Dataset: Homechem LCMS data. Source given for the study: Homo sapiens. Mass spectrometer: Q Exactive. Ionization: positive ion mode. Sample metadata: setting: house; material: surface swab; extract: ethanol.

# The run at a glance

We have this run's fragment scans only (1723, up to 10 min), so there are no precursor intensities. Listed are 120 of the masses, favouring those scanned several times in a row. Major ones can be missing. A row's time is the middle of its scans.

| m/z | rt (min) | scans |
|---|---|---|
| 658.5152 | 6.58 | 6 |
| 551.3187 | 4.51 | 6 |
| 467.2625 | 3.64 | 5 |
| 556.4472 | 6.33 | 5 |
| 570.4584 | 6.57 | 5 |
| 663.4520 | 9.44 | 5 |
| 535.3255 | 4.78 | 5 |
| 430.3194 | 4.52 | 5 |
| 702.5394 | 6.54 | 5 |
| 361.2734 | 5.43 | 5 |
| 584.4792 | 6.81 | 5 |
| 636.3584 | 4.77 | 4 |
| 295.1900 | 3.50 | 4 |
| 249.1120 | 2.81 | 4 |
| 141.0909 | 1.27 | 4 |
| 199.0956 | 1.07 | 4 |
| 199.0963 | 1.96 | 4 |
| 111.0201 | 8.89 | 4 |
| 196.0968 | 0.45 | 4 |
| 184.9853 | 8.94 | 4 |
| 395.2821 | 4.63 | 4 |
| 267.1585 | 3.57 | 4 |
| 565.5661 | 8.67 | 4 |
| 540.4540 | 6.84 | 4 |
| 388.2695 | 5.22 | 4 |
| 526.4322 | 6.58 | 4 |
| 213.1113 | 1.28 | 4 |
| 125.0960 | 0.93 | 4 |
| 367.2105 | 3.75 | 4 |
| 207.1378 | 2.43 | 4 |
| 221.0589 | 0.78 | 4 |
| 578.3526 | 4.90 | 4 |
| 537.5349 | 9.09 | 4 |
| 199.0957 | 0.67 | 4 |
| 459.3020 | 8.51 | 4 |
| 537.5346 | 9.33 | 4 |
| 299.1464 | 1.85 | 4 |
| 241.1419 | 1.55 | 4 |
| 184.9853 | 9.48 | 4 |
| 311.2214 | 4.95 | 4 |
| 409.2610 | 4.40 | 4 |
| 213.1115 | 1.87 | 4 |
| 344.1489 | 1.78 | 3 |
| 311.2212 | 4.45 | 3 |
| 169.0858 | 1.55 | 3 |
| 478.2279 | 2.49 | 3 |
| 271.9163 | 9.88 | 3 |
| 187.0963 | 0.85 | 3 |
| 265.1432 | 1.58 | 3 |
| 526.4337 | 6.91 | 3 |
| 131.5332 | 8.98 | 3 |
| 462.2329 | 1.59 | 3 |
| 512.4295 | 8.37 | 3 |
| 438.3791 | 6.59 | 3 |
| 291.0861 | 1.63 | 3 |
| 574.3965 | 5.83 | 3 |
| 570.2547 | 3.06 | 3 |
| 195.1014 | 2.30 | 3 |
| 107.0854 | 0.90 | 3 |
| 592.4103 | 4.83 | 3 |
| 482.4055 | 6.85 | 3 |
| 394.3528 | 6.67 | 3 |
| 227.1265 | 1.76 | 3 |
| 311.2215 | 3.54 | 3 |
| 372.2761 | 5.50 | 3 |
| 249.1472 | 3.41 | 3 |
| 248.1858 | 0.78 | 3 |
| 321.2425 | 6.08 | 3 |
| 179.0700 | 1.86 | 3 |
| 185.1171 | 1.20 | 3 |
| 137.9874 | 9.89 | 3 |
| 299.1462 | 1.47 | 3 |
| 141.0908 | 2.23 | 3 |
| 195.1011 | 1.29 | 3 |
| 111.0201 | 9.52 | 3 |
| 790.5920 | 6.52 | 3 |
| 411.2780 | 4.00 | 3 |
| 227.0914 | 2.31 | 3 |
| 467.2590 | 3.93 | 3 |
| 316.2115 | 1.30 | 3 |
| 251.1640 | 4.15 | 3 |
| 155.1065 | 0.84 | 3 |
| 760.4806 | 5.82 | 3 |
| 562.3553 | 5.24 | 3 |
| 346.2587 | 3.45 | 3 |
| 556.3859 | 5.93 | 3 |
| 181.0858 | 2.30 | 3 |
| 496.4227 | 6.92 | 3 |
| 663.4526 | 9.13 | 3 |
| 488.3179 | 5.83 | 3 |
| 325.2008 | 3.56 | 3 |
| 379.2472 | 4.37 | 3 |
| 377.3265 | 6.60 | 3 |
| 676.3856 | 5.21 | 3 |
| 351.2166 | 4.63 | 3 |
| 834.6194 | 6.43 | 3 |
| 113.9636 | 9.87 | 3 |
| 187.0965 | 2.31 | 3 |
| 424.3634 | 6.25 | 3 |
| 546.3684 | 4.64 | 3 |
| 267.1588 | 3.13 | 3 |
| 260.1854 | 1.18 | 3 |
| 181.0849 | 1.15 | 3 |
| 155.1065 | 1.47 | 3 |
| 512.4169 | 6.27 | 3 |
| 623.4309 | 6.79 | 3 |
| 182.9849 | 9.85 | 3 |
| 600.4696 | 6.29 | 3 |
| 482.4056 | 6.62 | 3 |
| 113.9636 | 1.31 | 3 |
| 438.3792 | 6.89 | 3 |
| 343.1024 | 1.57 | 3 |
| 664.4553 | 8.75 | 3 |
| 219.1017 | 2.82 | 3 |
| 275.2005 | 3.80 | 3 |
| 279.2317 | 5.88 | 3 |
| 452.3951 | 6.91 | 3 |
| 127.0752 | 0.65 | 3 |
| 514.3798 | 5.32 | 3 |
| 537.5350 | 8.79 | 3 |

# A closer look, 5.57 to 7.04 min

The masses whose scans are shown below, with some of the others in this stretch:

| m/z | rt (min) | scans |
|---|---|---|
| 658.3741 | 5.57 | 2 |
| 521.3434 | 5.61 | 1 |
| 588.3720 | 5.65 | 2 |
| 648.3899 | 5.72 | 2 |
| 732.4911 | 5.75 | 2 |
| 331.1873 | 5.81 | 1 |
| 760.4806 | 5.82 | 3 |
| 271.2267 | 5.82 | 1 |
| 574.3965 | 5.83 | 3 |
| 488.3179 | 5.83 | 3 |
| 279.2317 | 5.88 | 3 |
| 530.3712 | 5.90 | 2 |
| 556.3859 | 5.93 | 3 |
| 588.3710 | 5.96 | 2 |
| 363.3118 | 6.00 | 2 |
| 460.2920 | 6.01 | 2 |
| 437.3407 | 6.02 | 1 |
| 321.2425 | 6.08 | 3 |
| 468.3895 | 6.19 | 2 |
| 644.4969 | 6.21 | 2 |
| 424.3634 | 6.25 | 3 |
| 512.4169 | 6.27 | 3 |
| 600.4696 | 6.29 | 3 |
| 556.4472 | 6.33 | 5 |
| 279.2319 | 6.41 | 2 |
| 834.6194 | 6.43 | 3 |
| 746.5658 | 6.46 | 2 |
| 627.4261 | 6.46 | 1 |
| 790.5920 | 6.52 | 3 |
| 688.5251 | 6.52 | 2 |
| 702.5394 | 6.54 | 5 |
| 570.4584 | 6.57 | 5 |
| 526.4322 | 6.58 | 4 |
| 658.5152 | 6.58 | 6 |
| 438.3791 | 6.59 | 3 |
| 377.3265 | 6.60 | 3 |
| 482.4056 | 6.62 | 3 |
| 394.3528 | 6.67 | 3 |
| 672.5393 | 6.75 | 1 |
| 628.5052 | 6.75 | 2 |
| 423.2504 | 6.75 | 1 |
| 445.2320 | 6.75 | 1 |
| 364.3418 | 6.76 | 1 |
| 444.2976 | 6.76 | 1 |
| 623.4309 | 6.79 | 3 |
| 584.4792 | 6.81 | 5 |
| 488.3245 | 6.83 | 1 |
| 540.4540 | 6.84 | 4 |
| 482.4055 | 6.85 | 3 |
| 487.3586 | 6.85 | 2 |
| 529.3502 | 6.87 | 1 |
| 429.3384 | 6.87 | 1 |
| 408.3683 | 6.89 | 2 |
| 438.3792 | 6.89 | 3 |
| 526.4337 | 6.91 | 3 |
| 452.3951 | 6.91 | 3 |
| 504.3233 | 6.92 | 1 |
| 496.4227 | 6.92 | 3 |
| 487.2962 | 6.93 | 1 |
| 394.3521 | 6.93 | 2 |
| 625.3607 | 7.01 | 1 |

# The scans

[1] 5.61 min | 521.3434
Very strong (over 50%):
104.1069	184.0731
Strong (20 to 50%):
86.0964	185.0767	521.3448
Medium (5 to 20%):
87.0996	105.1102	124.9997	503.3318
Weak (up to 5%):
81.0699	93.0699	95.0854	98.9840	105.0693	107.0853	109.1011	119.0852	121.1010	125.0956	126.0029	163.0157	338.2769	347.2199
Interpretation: Ion C26H51NO7P+, likely [M+H]+ of C26H50NO7P; structure open. Confidence 0.82. Likely class: Glycerophospholipids. The selected precursor is its M+1 isotope peak.

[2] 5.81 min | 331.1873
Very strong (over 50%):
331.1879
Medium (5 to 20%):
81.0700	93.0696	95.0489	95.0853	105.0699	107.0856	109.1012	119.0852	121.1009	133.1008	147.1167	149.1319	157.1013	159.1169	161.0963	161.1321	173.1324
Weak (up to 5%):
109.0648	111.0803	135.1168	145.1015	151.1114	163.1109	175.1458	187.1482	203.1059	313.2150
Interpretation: Composition C18H28NaO4+; not identified further. Another ion of the same compound would help confirm this. Confidence 0.98.
Annotated peaks:
- 81.0700 = C6H9+
- 93.0696 = C7H9+
- 95.0489 = C6H7O+
- 95.0853 = C7H11+
- 105.0699 = C8H9+
- 107.0856 = C8H11+
- 109.0648 = C7H9O+
- 109.1012 = C8H13+
- 111.0803 = C7H11O+
- 119.0852 = C9H11+
- 133.1008 = C10H13+
- 135.1168 = C10H15+
- 145.1015 = C11H13+
- 147.1167 = C11H15+
- 149.1319 = C11H17+
- 151.1114 = C10H15O+
- 157.1013 = C12H13+
- 159.1169 = C12H15+
- 161.0963 = C11H13O+
- 161.1321 = C12H17+
- 163.1109 = C11H15O+
- 173.1324 = C13H17+
- 187.1482 = C14H19+
- 203.1059 = C13H15O2+
- 331.1879 = precursor

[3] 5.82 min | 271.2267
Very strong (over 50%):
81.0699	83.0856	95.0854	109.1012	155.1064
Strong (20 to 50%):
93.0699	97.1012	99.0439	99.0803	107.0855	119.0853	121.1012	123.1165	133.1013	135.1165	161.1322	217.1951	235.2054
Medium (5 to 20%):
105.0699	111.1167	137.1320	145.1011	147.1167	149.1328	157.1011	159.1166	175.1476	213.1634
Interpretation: Ion C16H31O3+, likely [M+H]+ of C16H30O3; structure open. Confidence 0.87.
Annotated peaks:
- 81.0699 = C6H9+
- 83.0856 = C6H11+
- 93.0699 = C7H9+
- 95.0854 = C7H11+
- 97.1012 = C7H13+
- 99.0439 = C5H7O2+
- 99.0803 = C6H11O+
- 105.0699 = C8H9+
- 107.0855 = C8H11+
- 109.1012 = C8H13+
- 111.1167 = C8H15+
- 119.0853 = C9H11+
- 123.1165 = C9H15+
- 133.1013 = C10H13+
- 135.1165 = C10H15+
- 137.1320 = C10H17+
- 145.1011 = C11H13+
- 147.1167 = C11H15+
- 149.1328 = C11H17+
- 155.1064 = C9H15O2+
- 175.1476 = C13H19+
- 217.1951 = C16H25+ (loss of 3 H2O)
- 235.2054 = C16H27O+ (loss of 2 H2O)

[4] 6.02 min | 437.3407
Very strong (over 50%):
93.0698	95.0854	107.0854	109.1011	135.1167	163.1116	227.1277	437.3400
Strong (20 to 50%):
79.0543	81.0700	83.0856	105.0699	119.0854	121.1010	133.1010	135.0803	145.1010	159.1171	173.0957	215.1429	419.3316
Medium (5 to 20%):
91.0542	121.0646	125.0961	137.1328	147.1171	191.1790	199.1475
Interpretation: Composition C30H45O2+; not identified further. Confidence 1.00.
Annotated peaks:
- 79.0543 = C6H7+
- 81.0700 = C6H9+
- 83.0856 = C6H11+
- 91.0542 = C7H7+
- 93.0698 = C7H9+
- 95.0854 = C7H11+
- 105.0699 = C8H9+
- 107.0854 = C8H11+
- 109.1011 = C8H13+
- 119.0854 = C9H11+
- 121.0646 = C8H9O+
- 133.1010 = C10H13+
- 135.1167 = C10H15+
- 137.1328 = C10H17+
- 145.1010 = C11H13+
- 147.1171 = C11H15+
- 159.1171 = C12H15+
- 163.1116 = C11H15O+
- 173.0957 = C12H13O+
- 191.1790 = C14H23+
- 199.1475 = C15H19+
- 215.1429 = C15H19O+
- 419.3316 = C30H43O+ (loss of H2O)
- 437.3400 = precursor

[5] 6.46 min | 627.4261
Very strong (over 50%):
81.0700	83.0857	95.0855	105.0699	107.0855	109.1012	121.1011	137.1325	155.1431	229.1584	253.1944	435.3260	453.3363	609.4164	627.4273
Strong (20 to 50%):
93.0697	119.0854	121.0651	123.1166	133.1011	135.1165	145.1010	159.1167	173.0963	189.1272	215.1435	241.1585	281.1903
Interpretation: Tentative composition C38H59O7+. Confidence 0.85.
Annotated peaks:
- 81.0700 = C6H9+
- 83.0857 = C6H11+
- 93.0697 = C7H9+
- 95.0855 = C7H11+
- 105.0699 = C8H9+
- 107.0855 = C8H11+
- 109.1012 = C8H13+
- 119.0854 = C9H11+
- 121.0651 = C8H9O+
- 123.1166 = C9H15+
- 133.1011 = C10H13+
- 135.1165 = C10H15+
- 137.1325 = C10H17+
- 145.1010 = C11H13+
- 155.1431 = C10H19O+
- 159.1167 = C12H15+
- 173.0963 = C12H13O+
- 189.1272 = C13H17O+
- 215.1435 = C15H19O+
- 229.1584 = C16H21O+
- 241.1585 = C17H21O+
- 253.1944 = C19H25+
- 281.1903 = C20H25O+
- 435.3260 = C30H43O2+
- 453.3363 = C30H45O3+
- 609.4164 = C38H57O6+ (loss of H2O)
- 627.4273 = precursor

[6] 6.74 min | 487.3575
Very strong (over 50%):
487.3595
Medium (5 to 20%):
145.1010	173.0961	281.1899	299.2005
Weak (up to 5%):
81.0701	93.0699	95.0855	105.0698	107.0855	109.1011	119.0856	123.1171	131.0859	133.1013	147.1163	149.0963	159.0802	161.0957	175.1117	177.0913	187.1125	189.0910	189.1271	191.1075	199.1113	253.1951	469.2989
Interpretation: Ranked ion formulas (unconfirmed): C34H47O2+, score 0.80. Assuming C34H47O2+: fragments: 299.2005 C20H27O2+, 281.1899 C20H25O+, 253.1951 C19H25+, 199.1113 C14H15O+, 189.1271 C13H17O+, 189.0910 C12H13O2+, 187.1125 C13H15O+, 177.0913 C11H13O2+, 175.1117 C12H15O+, 173.0961 C12H13O+, 161.0957 C11H13O+, 159.0802 C11H11O+, 149.0963 C10H13O+, 147.1163 C11H15+, 145.1010 C11H13+, 133.1013 C10H13+, 131.0859 C10H11+, 123.1171 C9H15+, 119.0856 C9H11+, 109.1011 C8H13+, 107.0855 C8H11+, 105.0698 C8H9+, 95.0855 C7H11+, 93.0699 C7H9+, 81.0701 C6H9+. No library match.

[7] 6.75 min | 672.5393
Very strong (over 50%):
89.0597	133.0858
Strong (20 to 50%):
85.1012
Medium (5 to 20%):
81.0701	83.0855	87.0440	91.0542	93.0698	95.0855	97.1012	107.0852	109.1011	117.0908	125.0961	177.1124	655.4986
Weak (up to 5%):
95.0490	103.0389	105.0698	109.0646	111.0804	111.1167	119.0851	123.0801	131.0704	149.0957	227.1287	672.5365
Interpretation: Ranked ion formulas (unconfirmed): C38H74NO8+, score 0.83. Top candidate: [M+H]+ of C38H73NO8. Assuming C38H74NO8+: assigned product ions: 117.0908 C6H13O2+, 109.1011 C8H13+, 107.0852 C8H11+, 97.1012 C7H13+, 95.0855 C7H11+, 95.0490 C6H7O+, 93.0698 C7H9+, 91.0542 C7H7+, 87.0440 C4H7O2+, 85.1012 C6H13+, 83.0855 C6H11+, 81.0701 C6H9+. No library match.

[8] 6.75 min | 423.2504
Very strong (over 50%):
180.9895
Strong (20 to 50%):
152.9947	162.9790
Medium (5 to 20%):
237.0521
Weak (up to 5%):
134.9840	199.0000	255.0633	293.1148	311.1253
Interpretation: [M+H]+ of C20H39O7P; best candidate, uncertain: dibutyl 2-dibutoxyphosphorylbutanedioate, CCCCOC(=O)CC(C(=O)OCCCC)P(=O)(OCCCC)OCCCC. Confidence 0.64. Likely class: Organic phosphonic acids and derivatives.
Annotated peaks:
- 134.9840 = C3H4O4P+
- 152.9947 = C3H6O5P+
- 162.9790 = C4H4O5P+
- 180.9895 = C4H6O6P+
- 199.0000 = C4H8O7P+
- 237.0521 = C8H14O6P+
Ranked candidates for C20H39O7P [M+H]+:
- 0.64 dibutyl 2-dibutoxyphosphorylbutanedioate, CCCCOC(=O)CC(C(=O)OCCCC)P(=O)(OCCCC)OCCCC
- 0.36 not listed

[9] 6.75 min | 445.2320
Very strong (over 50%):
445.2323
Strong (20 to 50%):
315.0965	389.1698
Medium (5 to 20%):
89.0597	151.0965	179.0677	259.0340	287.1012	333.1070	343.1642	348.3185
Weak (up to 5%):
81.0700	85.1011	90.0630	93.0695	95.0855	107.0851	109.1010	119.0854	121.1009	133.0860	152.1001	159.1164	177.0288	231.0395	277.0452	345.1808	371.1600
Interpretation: Elutes with scan 8, and the two masses fit one molecule, C20H39O7P, as [M+H]+ there and [M+Na]+ here. [M+Na]+ of C20H39O7P; best candidate, uncertain: dibutyl 2-dibutoxyphosphorylbutanedioate, CCCCOC(=O)CC(C(=O)OCCCC)P(=O)(OCCCC)OCCCC. Confidence 0.51. Likely class: Organic phosphonic acids and derivatives.
Annotated peaks:
- 81.0700 = C6H9+
- 85.1011 = C6H13+
- 89.0597 = C4H9O2+
- 93.0695 = C7H9+
- 95.0855 = C7H11+
- 107.0851 = C8H11+
- 109.1010 = C8H13+
- 119.0854 = C9H11+
- 133.0860 = C6H13O3+
- 151.0965 = C6H15O4+
- 159.1164 = C12H15+
- 177.0288 = C4H11NaO4P+
- 179.0677 = C8H12NaO3+
- 231.0395 = C7H13NaO5P+
- 259.0340 = C8H13NaO6P+
- 277.0452 = C8H15NaO7P+
- 287.1012 = C11H21NaO5P+
- 315.0965 = C12H21NaO6P+
- 333.1070 = C12H23NaO7P+
- 343.1642 = C15H29NaO5P+
- 371.1600 = C16H29NaO6P+ (loss of C4H10O)
- 389.1698 = C16H31NaO7P+ (loss of C4H8)
- 445.2323 = precursor
Ranked candidates for C20H39O7P [M+Na]+:
- 0.51 dibutyl 2-dibutoxyphosphorylbutanedioate, CCCCOC(=O)CC(C(=O)OCCCC)P(=O)(OCCCC)OCCCC
- 0.06 CC(C)COC(=O)CC(C(=O)OCC(C)C)P(=O)(OCC(C)C)OCC(C)C (in silico)
- 0.43 not listed

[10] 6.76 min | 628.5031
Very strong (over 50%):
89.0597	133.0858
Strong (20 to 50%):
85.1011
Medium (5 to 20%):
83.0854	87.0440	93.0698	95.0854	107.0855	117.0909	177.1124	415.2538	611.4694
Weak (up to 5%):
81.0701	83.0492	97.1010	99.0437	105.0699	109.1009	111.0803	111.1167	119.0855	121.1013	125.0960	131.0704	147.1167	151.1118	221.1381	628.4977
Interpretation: By mass alone: 133.0858 C6H13O3+, 117.0909 C6H13O2+, 107.0855 C8H11+, 95.0854 C7H11+, 93.0698 C7H9+, 89.0597 C4H9O2+, 87.0440 C4H7O2+, 85.1011 C6H13+, 83.0854 C6H11+. Often a marker: 133.0858 (polyethylene glycol unit), 89.0597 (polyethylene glycol unit); isomers are possible. No formula scored well. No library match.

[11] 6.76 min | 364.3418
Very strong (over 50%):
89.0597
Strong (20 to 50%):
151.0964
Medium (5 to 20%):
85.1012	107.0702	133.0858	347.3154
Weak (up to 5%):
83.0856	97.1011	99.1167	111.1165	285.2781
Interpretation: [M+NH4]+ of C20H42O4; a weak lead is 2-[2-(2-tetradecoxyethoxy)ethoxy]ethanol, CCCCCCCCCCCCCCOCCOCCOCCO or something close to it. Confidence 0.61. Likely class: Organooxygen compounds.
Annotated peaks:
- 85.1012 = C6H13+
- 107.0702 = C4H11O3+
- 151.0964 = C6H15O4+
- 347.3154 = C20H43O4+ (loss of NH3)

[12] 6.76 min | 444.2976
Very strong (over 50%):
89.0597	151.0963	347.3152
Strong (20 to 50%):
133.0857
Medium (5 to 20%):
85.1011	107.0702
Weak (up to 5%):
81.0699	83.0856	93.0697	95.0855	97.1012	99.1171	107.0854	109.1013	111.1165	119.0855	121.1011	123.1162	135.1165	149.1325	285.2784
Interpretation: [M+NH4]+ of C20H42O7S; probably 2-[2-(2-tetradecoxyethoxy)ethoxy]ethyl hydrogen sulfate, CCCCCCCCCCCCCCOCCOCCOCCOS(=O)(=O)O or a near isomer. Confidence 0.72. Likely class: Organic sulfuric acids and derivatives.
Annotated peaks:
- 85.1011 = C6H13+
- 89.0597 = C4H9O2+
- 107.0702 = C4H11O3+
- 133.0857 = C6H13O3+
- 151.0963 = C6H15O4+
- 347.3152 = C20H43O4+ (loss of H3NO3S)

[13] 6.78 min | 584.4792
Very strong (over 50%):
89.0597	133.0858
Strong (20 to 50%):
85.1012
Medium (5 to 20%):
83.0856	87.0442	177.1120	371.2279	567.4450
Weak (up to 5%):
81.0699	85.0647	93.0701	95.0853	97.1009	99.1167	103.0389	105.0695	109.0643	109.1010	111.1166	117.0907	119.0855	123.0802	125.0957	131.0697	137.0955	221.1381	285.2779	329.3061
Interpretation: By mass alone: 133.0858 C6H13O3+, 89.0597 C4H9O2+, 87.0442 C4H7O2+, 85.1012 C6H13+, 83.0856 C6H11+. Often a marker: 133.0858 (polyethylene glycol unit), 89.0597 (polyethylene glycol unit); isomers are possible. No formula scored well. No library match.

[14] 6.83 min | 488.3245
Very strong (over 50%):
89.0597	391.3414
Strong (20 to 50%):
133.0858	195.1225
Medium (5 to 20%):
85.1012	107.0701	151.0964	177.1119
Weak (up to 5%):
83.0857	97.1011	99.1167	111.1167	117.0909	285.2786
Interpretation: [M+NH4]+ of C22H46O8S; probably CCCCCCCCCCCCCCOCCOCCOCCOCCOS(=O)(=O)O or a near isomer. Confidence 0.74. Likely class: Organic sulfuric acids and derivatives.
Annotated peaks:
- 85.1012 = C6H13+
- 89.0597 = C4H9O2+
- 107.0701 = C4H11O3+
- 133.0858 = C6H13O3+
- 151.0964 = C6H15O4+
- 177.1119 = C8H17O4+
- 195.1225 = C8H19O5+
- 391.3414 = C22H47O5+ (loss of H3NO3S)

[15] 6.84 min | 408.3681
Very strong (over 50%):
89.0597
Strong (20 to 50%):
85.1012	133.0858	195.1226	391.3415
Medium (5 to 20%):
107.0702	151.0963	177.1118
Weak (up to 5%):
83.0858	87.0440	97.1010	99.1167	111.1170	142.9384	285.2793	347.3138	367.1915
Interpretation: [M+NH4]+ of C22H46O5; a weak lead is 2-[2-[2-(2-tetradecoxyethoxy)ethoxy]ethoxy]ethanol, CCCCCCCCCCCCCCOCCOCCOCCOCCO or something close to it. Confidence 0.69. Likely class: Organooxygen compounds.
Annotated peaks:
- 85.1012 = C6H13+
- 107.0702 = C4H11O3+
- 151.0963 = C6H15O4+
- 195.1226 = C8H19O5+
- 391.3415 = C22H47O5+ (loss of NH3)

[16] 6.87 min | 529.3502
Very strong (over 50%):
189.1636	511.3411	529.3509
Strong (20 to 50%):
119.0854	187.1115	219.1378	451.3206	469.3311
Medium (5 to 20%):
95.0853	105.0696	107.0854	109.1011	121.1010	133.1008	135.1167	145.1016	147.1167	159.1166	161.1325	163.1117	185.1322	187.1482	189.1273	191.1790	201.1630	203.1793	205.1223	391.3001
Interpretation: Tentative composition C30H50NaO6+. This scan alone may not settle the call. Confidence 0.83.
Annotated peaks:
- 95.0853 = C7H11+
- 105.0696 = C8H9+
- 107.0854 = C8H11+
- 109.1011 = C8H13+
- 119.0854 = C9H11+
- 133.1008 = C10H13+
- 135.1167 = C10H15+
- 145.1016 = C11H13+
- 147.1167 = C11H15+
- 159.1166 = C12H15+
- 161.1325 = C12H17+
- 163.1117 = C11H15O+
- 185.1322 = C14H17+
- 187.1115 = C13H15O+
- 187.1482 = C14H19+
- 189.1273 = C13H17O+
- 189.1636 = C14H21+
- 191.1790 = C14H23+
- 201.1630 = C15H21+
- 203.1793 = C15H23+
- 205.1223 = C13H17O2+
- 219.1378 = C14H19O2+
- 391.3001 = C28H39O+
- 451.3206 = C30H43O3+
- 469.3311 = C30H45O4+
- 511.3411 = C30H48NaO5+ (loss of H2O)
- 529.3509 = precursor

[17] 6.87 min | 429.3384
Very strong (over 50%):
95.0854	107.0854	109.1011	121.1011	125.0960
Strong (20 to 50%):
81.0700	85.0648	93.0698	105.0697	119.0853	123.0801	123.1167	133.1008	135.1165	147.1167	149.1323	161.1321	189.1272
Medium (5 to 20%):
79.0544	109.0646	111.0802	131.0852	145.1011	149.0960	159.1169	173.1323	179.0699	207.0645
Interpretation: By mass alone: 173.1323 C13H17+, 161.1321 C12H17+, 159.1169 C12H15+, 149.1323 C11H17+, 149.0960 C10H13O+, 147.1167 C11H15+, 145.1011 C11H13+, 135.1165 C10H15+, 133.1008 C10H13+, 131.0852 C10H11+, 123.1167 C9H15+, 119.0853 C9H11+, 111.0802 C7H11O+, 109.1011 C8H13+, 109.0646 C7H9O+, 107.0854 C8H11+, 105.0697 C8H9+, 95.0854 C7H11+, 93.0698 C7H9+, 85.0648 C5H9O+, 81.0700 C6H9+, 79.0544 C6H7+. Ranked ion formulas (unconfirmed): C25H49O3S+, score 0.33. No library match.

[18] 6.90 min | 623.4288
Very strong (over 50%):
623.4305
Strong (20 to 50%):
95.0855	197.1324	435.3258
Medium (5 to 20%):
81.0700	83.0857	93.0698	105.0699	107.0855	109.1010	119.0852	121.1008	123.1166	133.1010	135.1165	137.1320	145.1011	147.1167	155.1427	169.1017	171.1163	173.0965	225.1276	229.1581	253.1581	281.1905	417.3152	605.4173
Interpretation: Tentative composition C39H59O6+. Confidence 0.58.
Annotated peaks:
- 81.0700 = C6H9+
- 83.0857 = C6H11+
- 93.0698 = C7H9+
- 95.0855 = C7H11+
- 105.0699 = C8H9+
- 107.0855 = C8H11+
- 109.1010 = C8H13+
- 119.0852 = C9H11+
- 123.1166 = C9H15+
- 133.1010 = C10H13+
- 135.1165 = C10H15+
- 137.1320 = C10H17+
- 145.1011 = C11H13+
- 147.1167 = C11H15+
- 155.1427 = C10H19O+
- 169.1017 = C13H13+
- 171.1163 = C13H15+
- 173.0965 = C12H13O+
- 197.1324 = C15H17+
- 225.1276 = C16H17O+
- 229.1581 = C16H21O+
- 253.1581 = C18H21O+
- 281.1905 = C20H25O+
- 417.3152 = C30H41O+
- 435.3258 = C30H43O2+
- 605.4173 = C39H57O5+ (loss of H2O)
- 623.4305 = precursor

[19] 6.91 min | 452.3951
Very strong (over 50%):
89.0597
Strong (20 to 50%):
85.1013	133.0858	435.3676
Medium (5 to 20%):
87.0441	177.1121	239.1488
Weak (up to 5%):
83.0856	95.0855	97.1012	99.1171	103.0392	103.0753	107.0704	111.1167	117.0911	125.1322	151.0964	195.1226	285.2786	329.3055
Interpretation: [M+NH4]+ of C24H50O6; probably CCCCCCCCCCCCCCOCCOCCOCCOCCOCCO or a near isomer. Confidence 0.73. Likely class: Organooxygen compounds.
Annotated peaks:
- 83.0856 = C6H11+
- 85.1013 = C6H13+
- 87.0441 = C4H7O2+
- 97.1012 = C7H13+
- 151.0964 = C6H15O4+
- 239.1488 = C10H23O6+
- 435.3676 = C24H51O6+ (loss of NH3)

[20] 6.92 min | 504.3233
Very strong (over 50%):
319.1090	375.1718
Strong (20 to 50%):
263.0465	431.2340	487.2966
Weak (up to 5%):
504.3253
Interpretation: [M+NH4]+ of C29H43O4P; best candidate, uncertain: CC(C)(C)c1cc2c(c(C(C)(C)C)c1)OP(=O)(O)Oc1c(cc(C(C)(C)C)cc1C(C)(C)C)C2. Confidence 0.63.
Annotated peaks:
- 263.0465 = C13H12O4P+
- 319.1090 = C17H20O4P+
- 375.1718 = C21H28O4P+
- 431.2340 = C25H36O4P+ (loss of C4H11N)
- 487.2966 = C29H44O4P+ (loss of NH3)
- 504.3253 = precursor
Ranked candidates for C29H43O4P [M+NH4]+:
- 0.63 CC(C)(C)c1cc2c(c(C(C)(C)C)c1)OP(=O)(O)Oc1c(cc(C(C)(C)C)cc1C(C)(C)C)C2
- 0.37 not listed

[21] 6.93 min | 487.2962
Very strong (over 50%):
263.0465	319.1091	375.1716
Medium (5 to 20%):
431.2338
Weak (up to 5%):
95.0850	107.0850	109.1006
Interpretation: Comes out with scan 20, and together they fit one molecule, C29H43O4P, as [M+NH4]+ there and [M+H]+ here. [M+H]+ of C29H43O4P; best candidate, uncertain: CC(C)(C)c1cc2c(c(C(C)(C)C)c1)OP(=O)(O)Oc1c(cc(C(C)(C)C)cc1C(C)(C)C)C2. Confidence 0.54. Likely class: Organic phosphoric acids and derivatives.
Annotated peaks:
- 263.0465 = C13H12O4P+
- 319.1091 = C17H20O4P+
- 375.1716 = C21H28O4P+
- 431.2338 = C25H36O4P+ (loss of C4H8)
Ranked candidates for C29H43O4P [M+H]+:
- 0.54 CC(C)(C)c1cc2c(c(C(C)(C)C)c1)OP(=O)(O)Oc1c(cc(C(C)(C)C)cc1C(C)(C)C)C2
- 0.04 CC(C)(C)c1ccc2c(C(C)(C)C)c1Cc1c(C(C)(C)C)ccc(c1C(C)(C)C)OP(=O)(O)O2
- 0.04 COP1(=O)Oc2c(cc(C(C)(C)C)cc2C(C)(C)C)-c2cc(C(C)(C)C)cc(C(C)(C)C)c2O1
- 0.04 CC(C)(C)c1cc2c(c(C(C)(C)C)c1)Cc1c(cc(C(C)(C)C)cc1C(C)(C)C)OP(=O)(O)O2
- 0.34 not listed

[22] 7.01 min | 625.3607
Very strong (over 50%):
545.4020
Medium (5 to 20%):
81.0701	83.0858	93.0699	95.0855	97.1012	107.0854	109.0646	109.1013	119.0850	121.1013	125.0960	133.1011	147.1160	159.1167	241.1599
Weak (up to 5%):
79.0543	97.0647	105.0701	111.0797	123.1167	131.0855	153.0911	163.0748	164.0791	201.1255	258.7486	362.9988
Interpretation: [M+Na]+ of C28H58O11S; a weak lead is CCCCCCCCCCCCCCOCCOCCOCCOCCOCCOCCOCCOS(=O)(=O)O or something close to it. Confidence 0.60. Likely class: Organic sulfuric acids and derivatives. Another ion of the same compound would help confirm this.
Annotated peaks:
- 81.0701 = C6H9+
- 83.0858 = C6H11+
- 93.0699 = C7H9+
- 95.0855 = C7H11+
- 97.0647 = C6H9O+
- 97.1012 = C7H13+
- 105.0701 = C8H9+
- 107.0854 = C8H11+
- 109.0646 = C7H9O+
- 109.1013 = C8H13+
- 111.0797 = C7H11O+
- 119.0850 = C9H11+
- 123.1167 = C9H15+
- 131.0855 = C10H11+
- 133.1011 = C10H13+
- 147.1160 = C11H15+
- 153.0911 = C9H13O2+
- 159.1167 = C12H15+
- 163.0748 = C10H11O2+
- 241.1599 = C12H26NaOS+
- 545.4020 = C28H58NaO8+ (loss of SO3)

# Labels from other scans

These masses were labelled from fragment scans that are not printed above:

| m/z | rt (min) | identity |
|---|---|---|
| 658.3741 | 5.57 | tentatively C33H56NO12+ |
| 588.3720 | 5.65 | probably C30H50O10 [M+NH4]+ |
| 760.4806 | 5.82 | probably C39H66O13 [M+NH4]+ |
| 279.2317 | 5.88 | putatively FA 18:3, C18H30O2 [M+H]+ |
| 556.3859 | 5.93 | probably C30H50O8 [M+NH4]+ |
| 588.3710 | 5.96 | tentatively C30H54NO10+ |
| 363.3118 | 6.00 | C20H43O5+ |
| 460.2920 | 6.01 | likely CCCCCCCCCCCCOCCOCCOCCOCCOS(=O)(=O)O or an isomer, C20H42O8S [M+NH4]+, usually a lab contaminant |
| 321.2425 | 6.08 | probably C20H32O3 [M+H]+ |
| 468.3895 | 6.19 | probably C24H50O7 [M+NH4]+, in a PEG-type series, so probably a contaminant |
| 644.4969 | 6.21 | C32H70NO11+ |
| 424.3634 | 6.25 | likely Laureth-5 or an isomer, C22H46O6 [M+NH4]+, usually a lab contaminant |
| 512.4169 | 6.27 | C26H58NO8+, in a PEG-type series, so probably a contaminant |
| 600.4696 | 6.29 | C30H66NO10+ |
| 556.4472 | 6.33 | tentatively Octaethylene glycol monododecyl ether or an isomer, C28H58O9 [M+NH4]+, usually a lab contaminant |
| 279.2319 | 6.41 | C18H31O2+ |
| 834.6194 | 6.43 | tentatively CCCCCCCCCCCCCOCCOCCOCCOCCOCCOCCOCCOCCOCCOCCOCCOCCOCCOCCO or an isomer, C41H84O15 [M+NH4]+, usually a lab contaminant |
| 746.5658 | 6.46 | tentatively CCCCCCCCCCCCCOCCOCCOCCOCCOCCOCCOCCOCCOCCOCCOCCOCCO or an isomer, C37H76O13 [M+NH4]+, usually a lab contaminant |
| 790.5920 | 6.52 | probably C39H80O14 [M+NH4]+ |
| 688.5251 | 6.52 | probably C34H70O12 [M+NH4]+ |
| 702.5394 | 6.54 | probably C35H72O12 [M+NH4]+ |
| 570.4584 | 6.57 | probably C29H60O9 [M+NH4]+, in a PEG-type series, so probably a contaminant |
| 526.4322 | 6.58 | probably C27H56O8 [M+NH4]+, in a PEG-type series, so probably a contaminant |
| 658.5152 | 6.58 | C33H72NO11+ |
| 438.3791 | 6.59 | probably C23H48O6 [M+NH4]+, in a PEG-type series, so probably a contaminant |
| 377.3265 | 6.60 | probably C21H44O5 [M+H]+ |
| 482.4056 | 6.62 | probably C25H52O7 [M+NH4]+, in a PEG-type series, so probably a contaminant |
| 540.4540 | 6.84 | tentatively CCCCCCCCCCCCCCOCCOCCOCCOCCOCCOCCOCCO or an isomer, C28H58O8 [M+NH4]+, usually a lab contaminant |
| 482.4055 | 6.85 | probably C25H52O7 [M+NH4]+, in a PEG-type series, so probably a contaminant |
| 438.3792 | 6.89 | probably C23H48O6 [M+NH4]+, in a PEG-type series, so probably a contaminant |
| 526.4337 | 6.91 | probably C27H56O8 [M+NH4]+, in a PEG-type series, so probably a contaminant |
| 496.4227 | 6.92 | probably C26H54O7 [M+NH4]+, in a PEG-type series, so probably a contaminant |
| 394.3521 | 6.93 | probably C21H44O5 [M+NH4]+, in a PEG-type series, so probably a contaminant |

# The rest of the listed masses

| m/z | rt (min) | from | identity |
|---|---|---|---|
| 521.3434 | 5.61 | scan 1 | perhaps an isotope peak of C26H51NO7P+ |
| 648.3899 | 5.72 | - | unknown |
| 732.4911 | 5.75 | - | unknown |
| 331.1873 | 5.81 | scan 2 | probably C18H28NaO4+ |
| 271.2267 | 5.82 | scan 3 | probably C16H30O3 [M+H]+ |
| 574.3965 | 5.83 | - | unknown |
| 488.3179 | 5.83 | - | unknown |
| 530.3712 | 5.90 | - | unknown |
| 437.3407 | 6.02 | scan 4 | C30H45O2+ |
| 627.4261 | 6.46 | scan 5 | tentatively C38H59O7+ |
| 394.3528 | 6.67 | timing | probably [M+NH4]+ of the molecule that gives 377.3265 (C21H44O5) |
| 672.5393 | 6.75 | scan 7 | unknown |
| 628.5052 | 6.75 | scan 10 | unknown |
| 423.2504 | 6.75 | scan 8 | tentatively dibutyl 2-dibutoxyphosphorylbutanedioate, C20H39O7P [M+H]+, usually a lab contaminant |
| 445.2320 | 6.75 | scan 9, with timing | probably [M+Na]+ of the molecule that gives 423.2504 (tentatively dibutyl 2-dibutoxyphosphorylbutanedioate), usually a lab contaminant |
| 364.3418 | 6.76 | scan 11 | tentatively 2-[2-(2-tetradecoxyethoxy)ethoxy]ethanol or an isomer, C20H42O4 [M+NH4]+, usually a lab contaminant |
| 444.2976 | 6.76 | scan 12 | likely 2-[2-(2-tetradecoxyethoxy)ethoxy]ethyl hydrogen sulfate or an isomer, C20H42O7S [M+NH4]+, usually a lab contaminant |
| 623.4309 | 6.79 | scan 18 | tentatively C39H59O6+ |
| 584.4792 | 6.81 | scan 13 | unknown |
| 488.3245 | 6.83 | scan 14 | likely CCCCCCCCCCCCCCOCCOCCOCCOCCOS(=O)(=O)O or an isomer, C22H46O8S [M+NH4]+, usually a lab contaminant |
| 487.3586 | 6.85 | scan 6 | unknown |
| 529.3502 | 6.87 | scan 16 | tentatively C30H50NaO6+ |
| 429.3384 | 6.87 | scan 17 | unknown |
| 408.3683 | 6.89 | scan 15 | tentatively 2-[2-[2-(2-tetradecoxyethoxy)ethoxy]ethoxy]ethanol or an isomer, C22H46O5 [M+NH4]+, usually a lab contaminant |
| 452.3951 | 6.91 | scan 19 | likely CCCCCCCCCCCCCCOCCOCCOCCOCCOCCO or an isomer, C24H50O6 [M+NH4]+, usually a lab contaminant |
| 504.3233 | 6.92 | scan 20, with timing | probably [M+NH4]+ of the molecule that gives 487.2962 (C29H43O4P), usually a lab contaminant |
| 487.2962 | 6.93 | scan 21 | tentatively CC(C)(C)c1cc2c(c(C(C)(C)C)c1)OP(=O)(O)Oc1c(cc(C(C)(C)C)cc1C(C)(C)C)C2, C29H43O4P [M+H]+, usually a lab contaminant |
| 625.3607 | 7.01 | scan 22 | tentatively CCCCCCCCCCCCCCOCCOCCOCCOCCOCCOCCOCCOS(=O)(=O)O or an isomer, C28H58O11S [M+Na]+, usually a lab contaminant |

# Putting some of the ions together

- At 6.60 min, 2 masses probably come from one molecule, C21H44O5: 377.3265 [M+H]+ and 394.3528 [M+NH4]+.
- At 6.75 min, 2 masses probably come from one molecule, tentatively dibutyl 2-dibutoxyphosphorylbutanedioate (C20H39O7P), usually a lab contaminant: 423.2504 [M+H]+ and 445.2320 [M+Na]+.
- At 6.93 min, 2 masses probably come from one molecule, tentatively CC(C)(C)c1cc2c(c(C(C)(C)C)c1)OP(=O)(O)Oc1c(cc(C(C)(C)C)cc1C(C)(C)C)C2 (C29H43O4P), usually a lab contaminant: 487.2962 [M+H]+ and 504.3233 [M+NH4]+.